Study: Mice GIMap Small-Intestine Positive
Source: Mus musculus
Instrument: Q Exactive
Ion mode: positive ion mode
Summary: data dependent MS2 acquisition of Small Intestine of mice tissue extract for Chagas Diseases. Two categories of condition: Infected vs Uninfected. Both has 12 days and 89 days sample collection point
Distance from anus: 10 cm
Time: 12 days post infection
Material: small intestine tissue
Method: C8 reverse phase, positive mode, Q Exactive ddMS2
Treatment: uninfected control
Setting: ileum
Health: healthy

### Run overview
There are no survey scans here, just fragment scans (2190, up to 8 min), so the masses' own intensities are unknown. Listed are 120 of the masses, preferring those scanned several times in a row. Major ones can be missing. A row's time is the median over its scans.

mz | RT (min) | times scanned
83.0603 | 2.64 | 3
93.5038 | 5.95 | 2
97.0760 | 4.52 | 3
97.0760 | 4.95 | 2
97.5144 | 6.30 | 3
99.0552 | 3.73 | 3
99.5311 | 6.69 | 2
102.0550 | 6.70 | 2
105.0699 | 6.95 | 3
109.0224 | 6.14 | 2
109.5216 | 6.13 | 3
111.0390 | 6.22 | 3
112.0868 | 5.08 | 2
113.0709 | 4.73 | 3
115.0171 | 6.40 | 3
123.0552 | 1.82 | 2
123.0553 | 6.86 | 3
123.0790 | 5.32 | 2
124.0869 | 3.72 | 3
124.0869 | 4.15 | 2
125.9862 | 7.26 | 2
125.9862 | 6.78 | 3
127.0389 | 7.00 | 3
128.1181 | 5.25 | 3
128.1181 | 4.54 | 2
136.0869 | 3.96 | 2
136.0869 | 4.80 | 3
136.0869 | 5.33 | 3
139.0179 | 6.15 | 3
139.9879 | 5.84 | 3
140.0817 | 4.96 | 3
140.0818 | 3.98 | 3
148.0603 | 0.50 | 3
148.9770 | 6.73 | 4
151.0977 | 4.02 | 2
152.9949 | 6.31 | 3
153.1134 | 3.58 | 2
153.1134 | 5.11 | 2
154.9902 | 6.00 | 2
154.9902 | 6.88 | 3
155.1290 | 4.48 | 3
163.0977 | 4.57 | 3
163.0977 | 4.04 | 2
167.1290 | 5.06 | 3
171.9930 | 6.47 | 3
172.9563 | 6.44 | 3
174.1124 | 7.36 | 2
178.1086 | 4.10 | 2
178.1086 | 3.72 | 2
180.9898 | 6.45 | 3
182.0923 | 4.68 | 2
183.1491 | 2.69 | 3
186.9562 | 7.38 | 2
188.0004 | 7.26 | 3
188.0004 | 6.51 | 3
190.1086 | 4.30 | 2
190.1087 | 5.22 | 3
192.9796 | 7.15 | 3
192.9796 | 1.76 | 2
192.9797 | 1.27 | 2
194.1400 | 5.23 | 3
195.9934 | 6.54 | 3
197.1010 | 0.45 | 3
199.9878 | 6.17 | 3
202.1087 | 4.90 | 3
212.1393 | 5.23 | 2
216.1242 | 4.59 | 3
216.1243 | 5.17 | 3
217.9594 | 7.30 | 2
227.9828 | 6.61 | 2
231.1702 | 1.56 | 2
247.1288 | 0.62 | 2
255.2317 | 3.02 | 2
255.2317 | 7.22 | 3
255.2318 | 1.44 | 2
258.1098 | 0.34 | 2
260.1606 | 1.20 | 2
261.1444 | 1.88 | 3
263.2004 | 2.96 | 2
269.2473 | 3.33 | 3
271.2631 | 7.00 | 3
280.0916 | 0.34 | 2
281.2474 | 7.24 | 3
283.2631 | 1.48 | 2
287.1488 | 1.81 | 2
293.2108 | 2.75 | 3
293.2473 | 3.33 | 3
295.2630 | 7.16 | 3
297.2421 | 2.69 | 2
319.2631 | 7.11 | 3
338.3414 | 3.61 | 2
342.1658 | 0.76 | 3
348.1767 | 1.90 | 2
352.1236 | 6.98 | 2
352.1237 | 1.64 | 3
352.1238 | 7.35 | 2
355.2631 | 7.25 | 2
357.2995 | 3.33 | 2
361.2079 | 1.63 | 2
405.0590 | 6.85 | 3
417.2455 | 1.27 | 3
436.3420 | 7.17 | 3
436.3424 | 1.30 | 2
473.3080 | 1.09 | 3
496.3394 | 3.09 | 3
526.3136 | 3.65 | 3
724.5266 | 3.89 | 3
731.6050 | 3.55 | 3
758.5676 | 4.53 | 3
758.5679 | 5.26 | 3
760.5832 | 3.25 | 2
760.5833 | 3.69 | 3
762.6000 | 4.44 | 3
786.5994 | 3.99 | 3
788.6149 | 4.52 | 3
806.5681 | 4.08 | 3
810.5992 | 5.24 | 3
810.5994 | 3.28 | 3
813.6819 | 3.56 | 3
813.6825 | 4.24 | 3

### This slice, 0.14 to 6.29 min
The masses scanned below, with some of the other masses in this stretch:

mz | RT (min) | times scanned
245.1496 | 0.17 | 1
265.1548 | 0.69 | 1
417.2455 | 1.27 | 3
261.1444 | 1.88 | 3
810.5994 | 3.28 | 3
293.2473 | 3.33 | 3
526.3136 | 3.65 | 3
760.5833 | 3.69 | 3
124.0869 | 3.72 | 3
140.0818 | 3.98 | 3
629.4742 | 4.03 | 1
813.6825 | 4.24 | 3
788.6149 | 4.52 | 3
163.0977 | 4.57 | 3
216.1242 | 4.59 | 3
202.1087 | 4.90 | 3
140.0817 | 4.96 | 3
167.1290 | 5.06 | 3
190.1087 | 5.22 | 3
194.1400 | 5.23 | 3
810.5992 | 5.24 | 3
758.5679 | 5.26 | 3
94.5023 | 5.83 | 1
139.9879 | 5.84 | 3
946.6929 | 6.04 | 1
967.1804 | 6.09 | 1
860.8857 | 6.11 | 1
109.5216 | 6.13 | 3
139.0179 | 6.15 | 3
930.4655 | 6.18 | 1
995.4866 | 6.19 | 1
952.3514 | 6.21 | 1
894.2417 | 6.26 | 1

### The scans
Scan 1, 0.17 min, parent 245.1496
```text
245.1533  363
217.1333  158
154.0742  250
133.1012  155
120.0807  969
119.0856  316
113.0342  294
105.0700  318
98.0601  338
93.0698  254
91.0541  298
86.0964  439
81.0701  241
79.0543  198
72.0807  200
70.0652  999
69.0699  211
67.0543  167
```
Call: Ion formula C11H21N2O4+; adduct and structure open. Estimated probability 0.94.
Peak assignments: 154.0742: C7H10N2O2+•; 133.1012: C10H13+; 120.0807: C8H10N+; 119.0856: C9H11+; 113.0342: C4H5N2O2+; 105.0700: C8H9+; 98.0601: C5H8NO+; 93.0698: C7H9+; 91.0541: C7H7+; 86.0964: C5H12N+; 81.0701: C6H9+; 79.0543: C6H7+; 72.0807: C4H10N+; 70.0652: C4H8N+; 69.0699: C5H9+; 67.0543: C5H7+

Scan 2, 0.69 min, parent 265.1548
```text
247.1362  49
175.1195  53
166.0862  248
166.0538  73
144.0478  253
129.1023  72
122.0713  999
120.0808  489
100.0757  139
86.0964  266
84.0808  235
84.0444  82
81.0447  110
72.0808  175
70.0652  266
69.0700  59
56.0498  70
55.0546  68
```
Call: C14H21N2O3+; most likely C14H20N2O3 as [M+H]+. No structure assigned. Estimated probability 0.83.
Peak assignments: 166.0862: C9H12NO2+; 129.1023: C6H13N2O+; 120.0808: C8H10N+; 100.0757: C5H10NO+; 86.0964: C5H12N+; 84.0808: C5H10N+; 84.0444: C4H6NO+; 81.0447: C4H5N2+; 72.0808: C4H10N+; 70.0652: C4H8N+; 69.0700: C5H9+; 56.0498: C3H6N+; 55.0546: C4H7+

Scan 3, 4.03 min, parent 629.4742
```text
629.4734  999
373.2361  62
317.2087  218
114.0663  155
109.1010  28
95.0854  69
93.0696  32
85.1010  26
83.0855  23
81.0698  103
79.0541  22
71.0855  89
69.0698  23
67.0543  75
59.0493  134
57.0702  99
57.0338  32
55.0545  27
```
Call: Ion formula probably C37H66NaO6+.
Peak assignments: 629.4734: C37H66NaO6+ (precursor); 373.2361: C21H34NaO4+; 317.2087: C18H30NaO3+; 109.1010: C8H13+; 95.0854: C7H11+; 93.0696: C7H9+; 85.1010: C6H13+; 83.0855: C6H11+; 81.0698: C6H9+; 79.0541: C6H7+; 71.0855: C5H11+; 69.0698: C5H9+; 67.0543: C5H7+; 59.0493: C3H7O+; 57.0702: C4H9+; 57.0338: C3H5O+; 55.0545: C4H7+

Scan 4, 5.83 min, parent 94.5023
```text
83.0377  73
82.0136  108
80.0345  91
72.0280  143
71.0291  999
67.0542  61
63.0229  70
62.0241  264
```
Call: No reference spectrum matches. No formula scored well.

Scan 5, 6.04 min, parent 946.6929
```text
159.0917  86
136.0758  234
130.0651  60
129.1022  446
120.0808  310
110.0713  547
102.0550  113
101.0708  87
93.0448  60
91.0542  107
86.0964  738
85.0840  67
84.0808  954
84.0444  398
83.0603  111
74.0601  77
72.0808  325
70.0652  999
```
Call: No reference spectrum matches. No formula scored well. Low-mass fragments fit 159.0917 C10H11N2+, 136.0758 C8H10NO+, 130.0651 C9H8N+, 129.1022 C6H13N2O+, 120.0808 C8H10N+, 110.0713 C5H8N3+, 102.0550 C4H8NO2+, 101.0708 C4H9N2O+, 93.0448 C5H5N2+, 91.0542 C7H7+, 86.0964 C5H12N+, 84.0808 C5H10N+, 84.0444 C4H6NO+, 83.0603 C4H7N2+, 74.0601 C3H8NO+, 72.0808 C4H10N+, 70.0652 C4H8N+.

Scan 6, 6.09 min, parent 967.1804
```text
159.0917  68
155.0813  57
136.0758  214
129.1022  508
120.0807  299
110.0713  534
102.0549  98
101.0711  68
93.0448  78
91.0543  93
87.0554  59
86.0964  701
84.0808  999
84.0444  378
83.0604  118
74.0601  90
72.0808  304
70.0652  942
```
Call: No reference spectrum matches. No formula scored well. Low-mass fragments fit 159.0917 C10H11N2+, 155.0813 C7H11N2O2+, 136.0758 C8H10NO+, 129.1022 C6H13N2O+, 120.0807 C8H10N+, 110.0713 C5H8N3+, 102.0549 C4H8NO2+, 101.0711 C4H9N2O+, 93.0448 C5H5N2+, 91.0543 C7H7+, 87.0554 C3H7N2O+, 86.0964 C5H12N+, 84.0808 C5H10N+, 84.0444 C4H6NO+, 83.0604 C4H7N2+, 74.0601 C3H8NO+, 72.0808 C4H10N+, 70.0652 C4H8N+.

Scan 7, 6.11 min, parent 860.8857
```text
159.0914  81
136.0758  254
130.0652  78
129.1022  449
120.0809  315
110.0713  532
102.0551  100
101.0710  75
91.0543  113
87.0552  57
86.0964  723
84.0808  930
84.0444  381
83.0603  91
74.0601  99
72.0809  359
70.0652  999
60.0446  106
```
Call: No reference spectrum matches. No formula scored well. Low-mass fragments fit 159.0914 C10H11N2+, 136.0758 C8H10NO+, 130.0652 C9H8N+, 129.1022 C6H13N2O+, 120.0809 C8H10N+, 110.0713 C5H8N3+, 102.0551 C4H8NO2+, 101.0710 C4H9N2O+, 91.0543 C7H7+, 87.0552 C3H7N2O+, 86.0964 C5H12N+, 84.0808 C5H10N+, 84.0444 C4H6NO+, 83.0603 C4H7N2+, 74.0601 C3H8NO+, 72.0809 C4H10N+, 70.0652 C4H8N+, 60.0446 C2H6NO+.

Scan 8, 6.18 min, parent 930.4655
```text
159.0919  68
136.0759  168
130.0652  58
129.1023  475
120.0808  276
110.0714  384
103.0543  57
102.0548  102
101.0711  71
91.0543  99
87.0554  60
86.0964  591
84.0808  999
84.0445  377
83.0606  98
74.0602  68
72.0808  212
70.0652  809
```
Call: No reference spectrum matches. No formula scored well. Low-mass fragments fit 159.0919 C10H11N2+, 136.0759 C8H10NO+, 130.0652 C9H8N+, 129.1023 C6H13N2O+, 120.0808 C8H10N+, 110.0714 C5H8N3+, 103.0543 C8H7+, 102.0548 C4H8NO2+, 101.0711 C4H9N2O+, 91.0543 C7H7+, 87.0554 C3H7N2O+, 86.0964 C5H12N+, 84.0808 C5H10N+, 84.0445 C4H6NO+, 83.0606 C4H7N2+, 74.0602 C3H8NO+, 72.0808 C4H10N+, 70.0652 C4H8N+.

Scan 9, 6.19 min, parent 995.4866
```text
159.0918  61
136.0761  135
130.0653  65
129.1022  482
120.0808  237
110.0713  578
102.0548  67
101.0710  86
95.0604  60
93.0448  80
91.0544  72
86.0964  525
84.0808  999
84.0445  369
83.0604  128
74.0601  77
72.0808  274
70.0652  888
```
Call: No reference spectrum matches. No formula scored well. Low-mass fragments fit 159.0918 C10H11N2+, 136.0761 C8H10NO+, 130.0653 C9H8N+, 129.1022 C6H13N2O+, 120.0808 C8H10N+, 110.0713 C5H8N3+, 102.0548 C4H8NO2+, 101.0710 C4H9N2O+, 95.0604 C5H7N2+, 93.0448 C5H5N2+, 91.0544 C7H7+, 86.0964 C5H12N+, 84.0808 C5H10N+, 84.0445 C4H6NO+, 83.0604 C4H7N2+, 74.0601 C3H8NO+, 72.0808 C4H10N+, 70.0652 C4H8N+.

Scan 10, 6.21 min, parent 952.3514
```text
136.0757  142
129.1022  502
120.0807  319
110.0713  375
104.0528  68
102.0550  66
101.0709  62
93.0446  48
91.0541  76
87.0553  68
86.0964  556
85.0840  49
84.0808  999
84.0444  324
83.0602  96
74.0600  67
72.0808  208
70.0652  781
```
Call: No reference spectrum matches. No formula scored well. Low-mass fragments fit 136.0757 C8H10NO+, 129.1022 C6H13N2O+, 120.0807 C8H10N+, 110.0713 C5H8N3+, 102.0550 C4H8NO2+, 101.0709 C4H9N2O+, 91.0541 C7H7+, 87.0553 C3H7N2O+, 86.0964 C5H12N+, 84.0808 C5H10N+, 84.0444 C4H6NO+, 83.0602 C4H7N2+, 74.0600 C3H8NO+, 72.0808 C4H10N+, 70.0652 C4H8N+.

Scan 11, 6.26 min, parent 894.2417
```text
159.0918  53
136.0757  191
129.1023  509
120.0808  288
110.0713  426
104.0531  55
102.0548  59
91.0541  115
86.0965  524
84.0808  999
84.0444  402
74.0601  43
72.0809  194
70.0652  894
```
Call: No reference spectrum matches. No formula scored well. Low-mass fragments fit 159.0918 C10H11N2+, 136.0757 C8H10NO+, 129.1023 C6H13N2O+, 120.0808 C8H10N+, 110.0713 C5H8N3+, 102.0548 C4H8NO2+, 91.0541 C7H7+, 86.0965 C5H12N+, 84.0808 C5H10N+, 84.0444 C4H6NO+, 72.0809 C4H10N+, 70.0652 C4H8N+.

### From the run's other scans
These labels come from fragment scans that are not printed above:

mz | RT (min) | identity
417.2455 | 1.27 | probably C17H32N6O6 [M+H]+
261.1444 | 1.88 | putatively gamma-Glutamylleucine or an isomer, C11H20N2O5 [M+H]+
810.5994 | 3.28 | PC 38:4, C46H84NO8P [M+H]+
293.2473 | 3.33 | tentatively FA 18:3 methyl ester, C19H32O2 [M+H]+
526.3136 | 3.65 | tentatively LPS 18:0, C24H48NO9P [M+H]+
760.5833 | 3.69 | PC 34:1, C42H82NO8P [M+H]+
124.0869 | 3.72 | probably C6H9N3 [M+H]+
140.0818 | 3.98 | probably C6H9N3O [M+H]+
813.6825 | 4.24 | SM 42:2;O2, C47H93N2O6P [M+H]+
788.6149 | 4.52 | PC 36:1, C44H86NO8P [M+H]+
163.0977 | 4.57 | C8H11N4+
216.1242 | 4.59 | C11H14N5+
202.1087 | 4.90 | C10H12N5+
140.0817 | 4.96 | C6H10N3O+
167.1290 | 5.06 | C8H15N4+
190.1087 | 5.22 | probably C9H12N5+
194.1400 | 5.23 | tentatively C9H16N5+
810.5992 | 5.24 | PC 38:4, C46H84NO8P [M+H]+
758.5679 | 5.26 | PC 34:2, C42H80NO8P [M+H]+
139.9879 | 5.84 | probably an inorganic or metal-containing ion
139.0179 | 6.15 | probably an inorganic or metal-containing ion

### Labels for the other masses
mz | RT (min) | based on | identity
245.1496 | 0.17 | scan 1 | C11H21N2O4+
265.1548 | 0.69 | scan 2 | probably C14H20N2O3 [M+H]+
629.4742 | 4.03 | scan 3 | tentatively C37H66NaO6+
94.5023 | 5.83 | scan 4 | unassigned
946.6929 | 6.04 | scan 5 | unassigned
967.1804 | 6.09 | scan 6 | unassigned
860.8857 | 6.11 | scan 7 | unassigned
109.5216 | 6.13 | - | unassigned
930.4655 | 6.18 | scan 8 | unassigned
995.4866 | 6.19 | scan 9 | unassigned
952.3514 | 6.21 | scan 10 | unassigned
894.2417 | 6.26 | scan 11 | unassigned